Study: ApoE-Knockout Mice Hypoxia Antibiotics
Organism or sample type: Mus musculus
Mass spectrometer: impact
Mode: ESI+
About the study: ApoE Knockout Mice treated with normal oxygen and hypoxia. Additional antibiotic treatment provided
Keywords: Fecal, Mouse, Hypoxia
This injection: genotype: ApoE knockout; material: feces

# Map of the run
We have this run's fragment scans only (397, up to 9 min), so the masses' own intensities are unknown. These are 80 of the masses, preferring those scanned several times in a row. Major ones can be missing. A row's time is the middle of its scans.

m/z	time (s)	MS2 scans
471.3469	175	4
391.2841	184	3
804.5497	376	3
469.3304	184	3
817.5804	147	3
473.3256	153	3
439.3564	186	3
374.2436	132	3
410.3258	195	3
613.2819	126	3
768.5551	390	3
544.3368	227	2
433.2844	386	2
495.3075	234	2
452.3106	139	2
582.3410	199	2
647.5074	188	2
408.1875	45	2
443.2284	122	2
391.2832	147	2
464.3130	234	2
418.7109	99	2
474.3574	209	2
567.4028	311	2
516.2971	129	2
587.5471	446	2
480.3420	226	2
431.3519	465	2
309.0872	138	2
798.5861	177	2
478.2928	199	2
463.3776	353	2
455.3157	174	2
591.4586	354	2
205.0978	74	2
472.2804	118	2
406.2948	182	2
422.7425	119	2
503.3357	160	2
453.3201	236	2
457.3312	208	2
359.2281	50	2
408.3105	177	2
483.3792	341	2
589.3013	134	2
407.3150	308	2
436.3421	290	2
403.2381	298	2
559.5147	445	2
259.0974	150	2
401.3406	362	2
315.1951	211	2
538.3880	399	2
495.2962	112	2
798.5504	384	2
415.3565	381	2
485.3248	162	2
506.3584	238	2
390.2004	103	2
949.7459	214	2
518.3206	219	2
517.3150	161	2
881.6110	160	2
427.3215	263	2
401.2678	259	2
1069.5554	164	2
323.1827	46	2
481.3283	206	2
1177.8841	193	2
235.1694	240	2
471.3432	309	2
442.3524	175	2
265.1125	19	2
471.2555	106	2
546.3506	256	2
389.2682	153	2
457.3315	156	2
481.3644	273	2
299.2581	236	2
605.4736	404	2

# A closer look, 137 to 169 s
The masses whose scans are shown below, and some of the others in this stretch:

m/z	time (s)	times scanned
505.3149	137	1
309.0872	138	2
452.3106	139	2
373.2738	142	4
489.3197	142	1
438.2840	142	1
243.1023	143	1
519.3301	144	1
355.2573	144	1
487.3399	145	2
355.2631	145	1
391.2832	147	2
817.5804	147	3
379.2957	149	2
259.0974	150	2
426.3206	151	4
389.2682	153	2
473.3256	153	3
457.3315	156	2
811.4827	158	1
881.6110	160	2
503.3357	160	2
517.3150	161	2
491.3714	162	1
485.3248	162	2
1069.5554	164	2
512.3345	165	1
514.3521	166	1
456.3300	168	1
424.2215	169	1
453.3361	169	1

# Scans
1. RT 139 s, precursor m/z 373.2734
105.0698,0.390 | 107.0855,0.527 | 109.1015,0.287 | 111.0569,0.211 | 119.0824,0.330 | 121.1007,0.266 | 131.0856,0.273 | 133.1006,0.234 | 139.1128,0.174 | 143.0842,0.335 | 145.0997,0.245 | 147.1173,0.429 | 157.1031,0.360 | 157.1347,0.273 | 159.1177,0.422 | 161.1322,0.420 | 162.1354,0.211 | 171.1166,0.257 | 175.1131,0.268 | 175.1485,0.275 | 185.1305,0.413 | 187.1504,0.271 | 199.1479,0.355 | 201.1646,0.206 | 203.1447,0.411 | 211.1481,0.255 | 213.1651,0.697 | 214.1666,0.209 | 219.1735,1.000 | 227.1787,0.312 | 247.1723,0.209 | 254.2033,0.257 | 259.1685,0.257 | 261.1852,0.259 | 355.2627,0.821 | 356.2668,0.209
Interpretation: Precursor ion composition C24H37O3+; no structure assigned.
Peaks:
  105.0698 C8H9+
  107.0855 C8H11+
  109.1015 C8H13+
  121.1007 C9H13+
  131.0856 C10H11+
  133.1006 C10H13+
  139.1128 C9H15O+
  143.0842 C11H11+
  145.0997 C11H13+
  147.1173 C11H15+
  157.1031 C12H13+
  159.1177 C12H15+
  161.1322 C12H17+
  171.1166 C13H15+
  175.1131 C12H15O+
  175.1485 C13H19+
  187.1504 C14H19+
  199.1479 C15H19+
  201.1646 C15H21+
  203.1447 C14H19O+
  211.1481 C16H19+
  213.1651 C16H21+
  219.1735 C15H23O+
  227.1787 C17H23+
  247.1723 C16H23O2+
  259.1685 C17H23O2+
  261.1852 C17H25O2+
  355.2627 C24H35O2+

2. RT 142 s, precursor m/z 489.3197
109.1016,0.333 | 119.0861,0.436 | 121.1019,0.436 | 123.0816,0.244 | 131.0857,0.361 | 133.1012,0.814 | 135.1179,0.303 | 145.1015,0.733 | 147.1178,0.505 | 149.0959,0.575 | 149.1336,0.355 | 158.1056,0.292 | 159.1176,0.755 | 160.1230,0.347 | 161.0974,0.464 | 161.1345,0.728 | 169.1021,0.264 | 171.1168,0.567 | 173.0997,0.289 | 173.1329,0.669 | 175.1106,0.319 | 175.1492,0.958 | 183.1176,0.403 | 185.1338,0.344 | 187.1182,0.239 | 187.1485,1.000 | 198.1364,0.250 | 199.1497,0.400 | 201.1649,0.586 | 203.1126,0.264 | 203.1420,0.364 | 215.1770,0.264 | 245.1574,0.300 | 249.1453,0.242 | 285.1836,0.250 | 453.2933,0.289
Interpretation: The ion is C29H45O6+. This scan alone may not settle the call. Estimated probability 0.94.
Peaks:
  109.1016 C8H13+
  119.0861 C9H11+
  121.1019 C9H13+
  123.0816 C8H11O+
  131.0857 C10H11+
  133.1012 C10H13+
  135.1179 C10H15+
  145.1015 C11H13+
  147.1178 C11H15+
  149.0959 C10H13O+
  149.1336 C11H17+
  159.1176 C12H15+
  161.0974 C11H13O+
  161.1345 C12H17+
  169.1021 C13H13+
  171.1168 C13H15+
  173.1329 C13H17+
  175.1106 C12H15O+
  175.1492 C13H19+
  183.1176 C14H15+
  185.1338 C14H17+
  187.1485 C14H19+
  199.1497 C15H19+
  201.1649 C15H21+
  203.1420 C14H19O+
  285.1836 C19H25O2+
Structure candidates for C29H44O6 [M+H]+, most likely first:
  25% CC1(C)CCC2(C(=O)O)CCC3=C(CCC4C3(C)CCC3C4(C)CC(O)C(O)C3(C)C(=O)O)C2C1
  75% not listed

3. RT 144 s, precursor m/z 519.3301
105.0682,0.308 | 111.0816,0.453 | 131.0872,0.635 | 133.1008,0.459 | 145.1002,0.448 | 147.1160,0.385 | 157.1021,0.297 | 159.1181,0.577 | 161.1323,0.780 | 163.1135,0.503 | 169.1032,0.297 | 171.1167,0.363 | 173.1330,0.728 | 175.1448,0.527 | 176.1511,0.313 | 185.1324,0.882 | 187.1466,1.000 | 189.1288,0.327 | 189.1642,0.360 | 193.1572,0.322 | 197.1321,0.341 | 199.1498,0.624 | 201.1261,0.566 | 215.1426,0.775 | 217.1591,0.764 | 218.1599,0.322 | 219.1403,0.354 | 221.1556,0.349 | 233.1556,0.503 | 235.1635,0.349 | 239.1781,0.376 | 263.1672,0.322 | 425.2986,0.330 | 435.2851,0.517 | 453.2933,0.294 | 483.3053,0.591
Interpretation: Ion formula probably C30H47O7+. Estimated probability 0.56.
Peaks:
  111.0816 C7H11O+
  131.0872 C10H11+
  133.1008 C10H13+
  145.1002 C11H13+
  147.1160 C11H15+
  157.1021 C12H13+
  159.1181 C12H15+
  161.1323 C12H17+
  163.1135 C11H15O+
  169.1032 C13H13+
  171.1167 C13H15+
  173.1330 C13H17+
  185.1324 C14H17+
  187.1466 C14H19+
  189.1288 C13H17O+
  189.1642 C14H21+
  193.1572 C13H21O+
  197.1321 C15H17+
  199.1498 C15H19+
  201.1261 C14H17O+
  215.1426 C15H19O+
  217.1591 C15H21O+
  219.1403 C14H19O2+
  221.1556 C14H21O2+
  233.1556 C15H21O2+
  239.1781 C18H23+
  263.1672 C16H23O3+

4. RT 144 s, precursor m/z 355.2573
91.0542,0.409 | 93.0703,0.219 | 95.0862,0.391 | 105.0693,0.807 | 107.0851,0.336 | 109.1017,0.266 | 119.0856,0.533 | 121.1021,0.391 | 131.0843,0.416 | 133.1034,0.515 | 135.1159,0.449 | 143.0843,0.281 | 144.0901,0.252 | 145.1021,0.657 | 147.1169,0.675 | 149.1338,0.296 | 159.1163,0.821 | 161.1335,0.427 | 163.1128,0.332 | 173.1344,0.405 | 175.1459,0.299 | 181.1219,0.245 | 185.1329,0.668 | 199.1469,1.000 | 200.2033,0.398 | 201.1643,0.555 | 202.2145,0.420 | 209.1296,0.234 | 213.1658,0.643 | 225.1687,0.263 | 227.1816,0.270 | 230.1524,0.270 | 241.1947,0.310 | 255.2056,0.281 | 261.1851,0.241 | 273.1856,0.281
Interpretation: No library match. Formula candidates: C19H35N2O4+ 0.25. Small ions: 149.1338 C11H17+, 121.1021 C9H13+.

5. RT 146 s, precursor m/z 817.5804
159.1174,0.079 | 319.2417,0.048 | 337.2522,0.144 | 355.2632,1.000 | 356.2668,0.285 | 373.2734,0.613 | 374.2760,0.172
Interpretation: The ion is C48H81O10+. Estimated probability 1.00. Likely class: Steroids and steroid derivatives.
Peaks:
  159.1174 C12H15+
  319.2417 C24H31+
  337.2522 C24H33O+
  355.2632 C24H35O2+
  373.2734 C24H37O3+

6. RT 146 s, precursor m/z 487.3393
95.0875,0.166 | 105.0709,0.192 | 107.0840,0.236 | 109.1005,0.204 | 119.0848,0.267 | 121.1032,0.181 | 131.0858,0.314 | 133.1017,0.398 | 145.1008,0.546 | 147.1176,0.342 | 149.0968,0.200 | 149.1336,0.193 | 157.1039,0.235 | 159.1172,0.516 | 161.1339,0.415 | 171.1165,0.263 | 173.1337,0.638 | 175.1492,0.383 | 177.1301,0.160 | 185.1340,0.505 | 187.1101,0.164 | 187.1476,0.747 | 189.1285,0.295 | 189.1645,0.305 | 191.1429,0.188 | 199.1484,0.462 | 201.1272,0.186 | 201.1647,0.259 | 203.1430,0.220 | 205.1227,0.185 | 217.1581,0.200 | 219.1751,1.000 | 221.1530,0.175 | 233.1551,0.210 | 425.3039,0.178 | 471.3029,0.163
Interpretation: Ion formula probably C30H47O5+. Estimated probability 0.87.
Peaks:
  95.0875 C7H11+
  105.0709 C8H9+
  107.0840 C8H11+
  109.1005 C8H13+
  119.0848 C9H11+
  121.1032 C9H13+
  131.0858 C10H11+
  133.1017 C10H13+
  145.1008 C11H13+
  147.1176 C11H15+
  149.0968 C10H13O+
  149.1336 C11H17+
  159.1172 C12H15+
  161.1339 C12H17+
  171.1165 C13H15+
  173.1337 C13H17+
  175.1492 C13H19+
  185.1340 C14H17+
  187.1101 C13H15O+
  187.1476 C14H19+
  189.1285 C13H17O+
  189.1645 C14H21+
  191.1429 C13H19O+
  199.1484 C15H19+
  201.1272 C14H17O+
  201.1647 C15H21+
  203.1430 C14H19O+
  205.1227 C13H17O2+
  217.1581 C15H21O+
  219.1751 C15H23O+
  221.1530 C14H21O2+
  233.1551 C15H21O2+
  425.3039 C28H41O3+

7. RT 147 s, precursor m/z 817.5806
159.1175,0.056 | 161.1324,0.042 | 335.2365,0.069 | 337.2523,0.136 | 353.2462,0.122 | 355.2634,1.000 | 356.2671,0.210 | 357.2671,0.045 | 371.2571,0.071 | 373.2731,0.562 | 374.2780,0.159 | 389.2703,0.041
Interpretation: The ion is C48H81O10+. Estimated probability 1.00. Likely class: Steroids and steroid derivatives.
Peaks:
  159.1175 C12H15+
  161.1324 C12H17+
  335.2365 C24H31O+
  337.2523 C24H33O+
  353.2462 C24H33O2+
  355.2634 C24H35O2+
  371.2571 C24H35O3+
  373.2731 C24H37O3+
  389.2703 C24H37O4+

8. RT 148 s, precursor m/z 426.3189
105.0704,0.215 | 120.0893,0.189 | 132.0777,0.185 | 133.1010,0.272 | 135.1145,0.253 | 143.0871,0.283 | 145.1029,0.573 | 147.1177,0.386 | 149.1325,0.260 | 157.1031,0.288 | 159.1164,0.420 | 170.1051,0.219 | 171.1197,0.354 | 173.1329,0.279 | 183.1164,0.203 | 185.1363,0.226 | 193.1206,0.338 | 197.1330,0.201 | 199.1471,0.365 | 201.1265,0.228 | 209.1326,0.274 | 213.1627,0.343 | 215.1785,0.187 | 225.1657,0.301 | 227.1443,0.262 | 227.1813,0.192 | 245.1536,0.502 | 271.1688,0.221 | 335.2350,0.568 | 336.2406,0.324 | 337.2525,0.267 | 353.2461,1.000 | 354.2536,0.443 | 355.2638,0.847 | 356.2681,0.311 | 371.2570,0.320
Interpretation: The ion is C24H44NO5+. Estimated probability 0.95. Likely class: Steroids and steroid derivatives.
Peaks:
  105.0704 C8H9+
  133.1010 C10H13+
  143.0871 C11H11+
  145.1029 C11H13+
  147.1177 C11H15+
  149.1325 C11H17+
  157.1031 C12H13+
  159.1164 C12H15+
  173.1329 C13H17+
  183.1164 C14H15+
  193.1206 C12H17O2+
  197.1330 C15H17+
  199.1471 C15H19+
  201.1265 C14H17O+
  209.1326 C16H17+
  213.1627 C16H21+
  215.1785 C16H23+
  225.1657 C17H21+
  227.1443 C16H19O+
  227.1813 C17H23+
  337.2525 C24H33O+
  355.2638 C24H35O2+

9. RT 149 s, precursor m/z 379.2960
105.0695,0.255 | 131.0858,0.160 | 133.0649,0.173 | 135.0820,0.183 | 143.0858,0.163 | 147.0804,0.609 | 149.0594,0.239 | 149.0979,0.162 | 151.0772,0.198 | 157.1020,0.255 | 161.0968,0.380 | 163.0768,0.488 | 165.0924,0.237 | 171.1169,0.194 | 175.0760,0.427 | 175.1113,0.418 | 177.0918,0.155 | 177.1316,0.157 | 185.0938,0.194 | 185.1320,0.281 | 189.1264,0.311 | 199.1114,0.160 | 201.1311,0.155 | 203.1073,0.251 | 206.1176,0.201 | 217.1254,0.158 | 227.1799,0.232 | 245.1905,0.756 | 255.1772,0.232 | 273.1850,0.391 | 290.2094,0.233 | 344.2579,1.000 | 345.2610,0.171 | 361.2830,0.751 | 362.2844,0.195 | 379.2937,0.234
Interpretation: Ion formula probably C22H39N2O3+. Estimated probability 0.54.
Peaks:
  105.0695 C8H9+
  131.0858 C10H11+
  133.0649 C9H9O+
  135.0820 C9H11O+
  143.0858 C11H11+
  147.0804 C10H11O+
  149.0594 C9H9O2+
  149.0979 C10H13O+
  151.0772 C9H11O2+
  157.1020 C12H13+
  161.0968 C11H13O+
  163.0768 C10H11O2+
  165.0924 C10H13O2+
  171.1169 C13H15+
  175.0760 C11H11O2+
  175.1113 C12H15O+
  177.0918 C11H13O2+
  185.0938 C8H13N2O3+
  185.1320 C14H17+
  189.1264 C13H17O+
  199.1114 C14H15O+
  203.1073 C13H15O2+
  206.1176 C12H16NO2+
  245.1905 C17H25O+
  290.2094 C18H28NO2+
  344.2579 C22H34NO2+
  361.2830 C22H37N2O2+
  379.2937 precursor

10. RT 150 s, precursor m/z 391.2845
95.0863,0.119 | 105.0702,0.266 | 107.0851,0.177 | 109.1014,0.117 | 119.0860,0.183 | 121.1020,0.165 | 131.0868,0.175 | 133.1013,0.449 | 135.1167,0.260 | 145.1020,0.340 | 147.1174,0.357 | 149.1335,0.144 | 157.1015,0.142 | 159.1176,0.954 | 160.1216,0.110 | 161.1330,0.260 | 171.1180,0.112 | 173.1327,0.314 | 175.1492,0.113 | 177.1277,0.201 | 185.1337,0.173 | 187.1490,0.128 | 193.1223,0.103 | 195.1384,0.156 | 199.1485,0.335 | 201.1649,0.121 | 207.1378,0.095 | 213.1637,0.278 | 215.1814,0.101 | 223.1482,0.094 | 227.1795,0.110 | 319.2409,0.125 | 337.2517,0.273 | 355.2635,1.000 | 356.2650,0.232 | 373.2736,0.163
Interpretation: C24H39O4+; most likely C24H38O4 as [M+H]+. No structure assigned. Estimated probability 0.81. Likely class: Steroids and steroid derivatives.
Peaks:
  95.0863 C7H11+
  105.0702 C8H9+
  107.0851 C8H11+
  109.1014 C8H13+
  119.0860 C9H11+
  121.1020 C9H13+
  131.0868 C10H11+
  133.1013 C10H13+
  135.1167 C10H15+
  145.1020 C11H13+
  147.1174 C11H15+
  149.1335 C11H17+
  157.1015 C12H13+
  159.1176 C12H15+
  161.1330 C12H17+
  171.1180 C13H15+
  173.1327 C13H17+
  175.1492 C13H19+
  177.1277 C12H17O+
  185.1337 C14H17+
  187.1490 C14H19+
  193.1223 C12H17O2+
  195.1384 C12H19O2+
  199.1485 C15H19+
  201.1649 C15H21+
  207.1378 C13H19O2+
  213.1637 C16H21+
  215.1814 C16H23+
  227.1795 C17H23+
  319.2409 C24H31+
  337.2517 C24H33O+
  355.2635 C24H35O2+
  373.2736 C24H37O3+
Structure candidates, most likely first:
  16% CC(CCC(=O)O)C1CCC2C3CC(=O)C4CC(O)CCC4(C)C3CCC12C as [M+H]+
  6% 3beta,7beta-Dihydroxychol-5-en-24-oic Acid, CC(CCC(=O)O)C1CCC2C3C(O)C=C4CC(O)CCC4(C)C3CCC12C as [M+H]+
  4% Muricholic acid, CC(CCC(=O)O)C1CCC2C3C(O)C(O)C4CC(O)CCC4(C)C3CCC12C as [M+H-H2O]+
  4% 12alpha-hydroxy-3-oxo-5beta-cholan-24-oate, CC(CCC(=O)O)C1CCC2C3CCC4CC(=O)CCC4(C)C3CC(O)C12C as [M+H]+
  70% not listed

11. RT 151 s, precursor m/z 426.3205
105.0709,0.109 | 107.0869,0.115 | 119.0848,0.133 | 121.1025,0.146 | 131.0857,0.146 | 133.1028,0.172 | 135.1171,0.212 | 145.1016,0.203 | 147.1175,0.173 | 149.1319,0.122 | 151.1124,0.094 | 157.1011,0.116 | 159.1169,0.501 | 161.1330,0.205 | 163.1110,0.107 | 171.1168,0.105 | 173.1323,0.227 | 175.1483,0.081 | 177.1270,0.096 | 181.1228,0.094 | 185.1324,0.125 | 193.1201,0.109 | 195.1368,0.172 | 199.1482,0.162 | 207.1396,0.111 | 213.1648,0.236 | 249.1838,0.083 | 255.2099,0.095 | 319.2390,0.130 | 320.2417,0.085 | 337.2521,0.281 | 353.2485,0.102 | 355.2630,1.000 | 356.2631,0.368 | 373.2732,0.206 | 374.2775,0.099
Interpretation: The ion is C24H44NO5+. Estimated probability 1.00. Likely class: Steroids and steroid derivatives.
Peaks:
  105.0709 C8H9+
  107.0869 C8H11+
  119.0848 C9H11+
  121.1025 C9H13+
  131.0857 C10H11+
  133.1028 C10H13+
  135.1171 C10H15+
  145.1016 C11H13+
  147.1175 C11H15+
  149.1319 C11H17+
  151.1124 C10H15O+
  157.1011 C12H13+
  159.1169 C12H15+
  161.1330 C12H17+
  163.1110 C11H15O+
  171.1168 C13H15+
  173.1323 C13H17+
  175.1483 C13H19+
  177.1270 C12H17O+
  181.1228 C11H17O2+
  185.1324 C14H17+
  195.1368 C12H19O2+
  199.1482 C15H19+
  207.1396 C13H19O2+
  213.1648 C16H21+
  249.1838 C16H25O2+
  320.2417 C16H34NO5+
  337.2521 C24H33O+
  355.2630 C24H35O2+
  356.2631 C23H34NO2+
  373.2732 C24H37O3+

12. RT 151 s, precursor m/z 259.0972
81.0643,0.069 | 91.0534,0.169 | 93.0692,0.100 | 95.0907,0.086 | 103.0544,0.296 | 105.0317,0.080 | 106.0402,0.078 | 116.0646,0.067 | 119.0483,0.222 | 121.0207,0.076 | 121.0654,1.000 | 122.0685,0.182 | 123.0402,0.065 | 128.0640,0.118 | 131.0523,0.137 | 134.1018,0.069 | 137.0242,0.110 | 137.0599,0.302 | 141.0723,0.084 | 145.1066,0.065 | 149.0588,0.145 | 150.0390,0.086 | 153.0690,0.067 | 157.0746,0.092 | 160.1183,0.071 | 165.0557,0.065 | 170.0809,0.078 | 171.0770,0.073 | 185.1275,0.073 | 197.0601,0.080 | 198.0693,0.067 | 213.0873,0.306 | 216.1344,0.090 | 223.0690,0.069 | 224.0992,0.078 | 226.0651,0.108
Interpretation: [M+H]+ of C15H14O4; best candidate, uncertain: O-Desmethylangolensin, CC(C(=O)c1ccc(O)cc1O)c1ccc(O)cc1. Estimated probability 0.58. Likely class: Stilbenes.
Peaks:
  91.0534 C7H7+
  93.0692 C7H9+
  103.0544 C8H7+
  119.0483 C8H7O+
  121.0654 C8H9O+
  137.0242 C7H5O3+
  137.0599 C8H9O2+
  149.0588 C9H9O2+
  153.0690 C12H9+
  165.0557 C9H9O3+
  197.0601 C13H9O2+
Structure candidates for C15H14O4 [M+H]+, most likely first:
  58% O-Desmethylangolensin, CC(C(=O)c1ccc(O)cc1O)c1ccc(O)cc1
  3% Ononetin, COc1ccc(CC(=O)c2ccc(O)cc2O)cc1
  39% not listed

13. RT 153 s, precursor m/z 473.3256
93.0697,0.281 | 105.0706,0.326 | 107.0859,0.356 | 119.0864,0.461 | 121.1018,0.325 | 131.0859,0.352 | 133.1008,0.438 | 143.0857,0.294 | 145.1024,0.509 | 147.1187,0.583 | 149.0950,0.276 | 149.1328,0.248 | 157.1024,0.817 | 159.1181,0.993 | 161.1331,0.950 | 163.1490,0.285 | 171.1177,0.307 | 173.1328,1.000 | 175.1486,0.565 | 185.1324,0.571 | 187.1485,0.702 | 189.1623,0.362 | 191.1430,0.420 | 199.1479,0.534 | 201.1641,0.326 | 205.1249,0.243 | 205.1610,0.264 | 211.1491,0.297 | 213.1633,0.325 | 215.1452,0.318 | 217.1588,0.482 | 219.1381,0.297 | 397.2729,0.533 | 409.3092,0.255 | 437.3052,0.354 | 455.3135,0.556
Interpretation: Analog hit: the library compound | C=C(C)C1CCC2(C(=O)O)CCC3(C)C(CCC4C5(C)CCC(=O)C(C)(C)C5C(O)CC43C)C12 | [M+H]+ | delta +1.9793 | +O -CH2. Ion C29H45O5+, neutral C29H44O5. Treat the relationship as a lead only.
Peaks:
  93.0697 C7H9+
  105.0706 C8H9+
  107.0859 C8H11+
  119.0864 C9H11+
  121.1018 C9H13+
  131.0859 C10H11+
  133.1008 C10H13+
  143.0857 C11H11+
  145.1024 C11H13+
  147.1187 C11H15+
  149.0950 C10H13O+
  149.1328 C11H17+
  157.1024 C12H13+
  159.1181 C12H15+
  161.1331 C12H17+
  163.1490 C12H19+
  171.1177 C13H15+
  173.1328 C13H17+
  175.1486 C13H19+
  185.1324 C14H17+
  187.1485 C14H19+
  189.1623 C14H21+
  191.1430 C13H19O+
  199.1479 C15H19+
  201.1641 C15H21+
  205.1610 C14H21O+
  213.1633 C16H21+
  215.1452 C15H19O+
  217.1588 C15H21O+
  219.1381 C14H19O2+
  409.3092 C28H41O2+
  437.3052 C29H41O3+
  455.3135 C29H43O4+

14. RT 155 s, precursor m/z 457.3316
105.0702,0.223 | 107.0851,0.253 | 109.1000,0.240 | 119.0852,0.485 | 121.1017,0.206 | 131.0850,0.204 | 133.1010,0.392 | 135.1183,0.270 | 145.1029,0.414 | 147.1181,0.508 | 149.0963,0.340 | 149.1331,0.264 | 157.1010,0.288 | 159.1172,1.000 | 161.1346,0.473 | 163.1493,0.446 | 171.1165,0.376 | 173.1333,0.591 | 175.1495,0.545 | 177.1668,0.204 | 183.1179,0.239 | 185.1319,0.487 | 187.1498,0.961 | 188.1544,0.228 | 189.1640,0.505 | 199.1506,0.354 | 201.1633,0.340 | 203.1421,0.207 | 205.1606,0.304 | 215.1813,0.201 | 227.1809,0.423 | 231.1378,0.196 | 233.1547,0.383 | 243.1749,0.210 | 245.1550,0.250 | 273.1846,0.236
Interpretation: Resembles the [M+H]+ spectrum of Bridgesigenin A (CC1(CO)CC2C3=CCC4C5(C)CCC(O)C(C)(C)C5CCC4(C)C3(C)C3CC2(CC1O)C(=O)O3, m/z 487.3418); the precursor differs by -CH2O. Formula C29H44O4, [M+H]+. Treat the relationship as a lead only.
Peaks:
  105.0702 C8H9+
  107.0851 C8H11+
  109.1000 C8H13+
  119.0852 C9H11+
  121.1017 C9H13+
  131.0850 C10H11+
  133.1010 C10H13+
  135.1183 C10H15+
  145.1029 C11H13+
  147.1181 C11H15+
  149.1331 C11H17+
  157.1010 C12H13+
  159.1172 C12H15+
  161.1346 C12H17+
  163.1493 C12H19+
  171.1165 C13H15+
  173.1333 C13H17+
  175.1495 C13H19+
  183.1179 C14H15+
  185.1319 C14H17+
  187.1498 C14H19+
  189.1640 C14H21+
  199.1506 C15H19+
  201.1633 C15H21+
  203.1421 C14H19O+
  205.1606 C14H21O+
  227.1809 C17H23+
  233.1547 C15H21O2+

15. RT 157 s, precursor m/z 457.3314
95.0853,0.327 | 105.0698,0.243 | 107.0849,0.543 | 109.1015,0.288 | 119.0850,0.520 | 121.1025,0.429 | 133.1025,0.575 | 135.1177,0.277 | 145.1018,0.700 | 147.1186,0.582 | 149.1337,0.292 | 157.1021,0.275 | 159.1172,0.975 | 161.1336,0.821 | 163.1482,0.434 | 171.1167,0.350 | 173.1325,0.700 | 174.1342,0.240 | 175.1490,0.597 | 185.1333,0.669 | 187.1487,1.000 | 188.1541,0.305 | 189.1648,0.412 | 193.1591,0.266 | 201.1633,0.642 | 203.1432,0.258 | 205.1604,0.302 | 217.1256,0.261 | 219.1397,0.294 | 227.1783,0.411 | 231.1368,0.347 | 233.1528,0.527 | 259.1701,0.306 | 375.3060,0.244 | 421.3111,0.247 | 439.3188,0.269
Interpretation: Level 3: related to the [M+H-H2O]+ ion of arjunic acid, CC1(C)CCC2(C(=O)O)CCC3(C)C(=CCC4C5(C)CC(O)C(O)C(C)(C)C5CCC43C)C2C1O, with -CH2 (-14.0157 Da). That gives C29H45O4+. The formula is firmer than the structure.
Peaks:
  95.0853 C7H11+
  105.0698 C8H9+
  107.0849 C8H11+
  109.1015 C8H13+
  119.0850 C9H11+
  121.1025 C9H13+
  133.1025 C10H13+
  135.1177 C10H15+
  145.1018 C11H13+
  147.1186 C11H15+
  149.1337 C11H17+
  157.1021 C12H13+
  159.1172 C12H15+
  161.1336 C12H17+
  163.1482 C12H19+
  171.1167 C13H15+
  173.1325 C13H17+
  175.1490 C13H19+
  185.1333 C14H17+
  187.1487 C14H19+
  189.1648 C14H21+
  201.1633 C15H21+
  205.1604 C14H21O+
  227.1783 C17H23+
  233.1528 C15H21O2+
  375.3060 C28H39+
  421.3111 C29H41O2+
  439.3188 C29H43O3+

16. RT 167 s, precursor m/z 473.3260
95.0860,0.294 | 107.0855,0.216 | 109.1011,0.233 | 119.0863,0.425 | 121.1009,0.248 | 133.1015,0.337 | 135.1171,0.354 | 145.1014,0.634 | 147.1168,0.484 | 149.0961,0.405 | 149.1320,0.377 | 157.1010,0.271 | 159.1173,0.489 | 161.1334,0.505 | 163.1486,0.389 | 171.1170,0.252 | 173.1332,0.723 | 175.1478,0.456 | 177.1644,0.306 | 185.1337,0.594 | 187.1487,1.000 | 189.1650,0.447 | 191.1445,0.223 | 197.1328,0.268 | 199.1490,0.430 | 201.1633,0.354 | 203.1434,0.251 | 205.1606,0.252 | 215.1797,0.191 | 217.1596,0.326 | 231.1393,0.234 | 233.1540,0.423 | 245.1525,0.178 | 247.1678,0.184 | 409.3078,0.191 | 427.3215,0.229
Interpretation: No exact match. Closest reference: Platanic acid, CC(=O)C1CCC2(C(=O)O)CCC3(C)C(CCC4C5(C)CCC(O)C(C)(C)C5CCC43C)C12 ([M+H]+ 459.3469), shifted by +13.9793 (+O -H2). Likely C29H44O5, observed as [M+H]+. The link is tentative.
Peaks:
  95.0860 C7H11+
  107.0855 C8H11+
  109.1011 C8H13+
  119.0863 C9H11+
  121.1009 C9H13+
  133.1015 C10H13+
  135.1171 C10H15+
  145.1014 C11H13+
  147.1168 C11H15+
  149.0961 C10H13O+
  149.1320 C11H17+
  159.1173 C12H15+
  161.1334 C12H17+
  163.1486 C12H19+
  171.1170 C13H15+
  173.1332 C13H17+
  175.1478 C13H19+
  177.1644 C13H21+
  185.1337 C14H17+
  187.1487 C14H19+
  189.1650 C14H21+
  191.1445 C13H19O+
  201.1633 C15H21+
  203.1434 C14H19O+
  205.1606 C14H21O+
  215.1797 C16H23+
  217.1596 C15H21O+
  233.1540 C15H21O2+
  409.3078 C28H41O2+
  427.3215 C28H43O3+

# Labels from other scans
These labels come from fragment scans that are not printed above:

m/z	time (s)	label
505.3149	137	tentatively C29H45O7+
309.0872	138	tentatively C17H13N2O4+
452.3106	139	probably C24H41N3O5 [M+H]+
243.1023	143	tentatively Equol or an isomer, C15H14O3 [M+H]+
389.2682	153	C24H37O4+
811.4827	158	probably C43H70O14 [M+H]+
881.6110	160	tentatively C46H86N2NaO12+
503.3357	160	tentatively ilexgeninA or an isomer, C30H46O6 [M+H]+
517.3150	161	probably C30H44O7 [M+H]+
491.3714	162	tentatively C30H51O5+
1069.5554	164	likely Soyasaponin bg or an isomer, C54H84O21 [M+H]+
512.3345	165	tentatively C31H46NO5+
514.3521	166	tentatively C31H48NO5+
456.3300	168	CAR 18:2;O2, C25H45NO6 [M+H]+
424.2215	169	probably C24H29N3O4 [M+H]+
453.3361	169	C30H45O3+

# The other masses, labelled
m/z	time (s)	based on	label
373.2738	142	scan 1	C24H37O3+
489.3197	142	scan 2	probably C29H45O6+
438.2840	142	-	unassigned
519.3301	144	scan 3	tentatively C30H47O7+
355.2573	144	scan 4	unassigned
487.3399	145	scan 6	tentatively C30H47O5+
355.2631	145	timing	probably [M+H-2H2O]+ of the molecule that gives 391.2832 (C24H38O4)
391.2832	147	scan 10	probably C24H38O4 [M+H]+
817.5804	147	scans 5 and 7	C48H81O10+
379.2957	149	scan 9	tentatively C22H39N2O3+
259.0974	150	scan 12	tentatively O-Desmethylangolensin, C15H14O4 [M+H]+
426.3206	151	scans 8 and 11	C24H44NO5+
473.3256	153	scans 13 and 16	probably C29H44O5 [M+H]+
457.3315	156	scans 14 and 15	probably C29H44O4 [M+H]+
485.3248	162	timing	probably [M+H-H2O]+ of the molecule that gives 503.3357 (tentatively ilexgeninA or an isomer)

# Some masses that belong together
- At 147 s, 2 masses probably come from one molecule, C24H38O4: 391.2832 [M+H]+ and 355.2631 [M+H-2H2O]+.
- At 160 s, 2 masses probably come from one molecule, tentatively ilexgeninA or an isomer (C30H46O6): 503.3357 [M+H]+ and 485.3248 [M+H-H2O]+.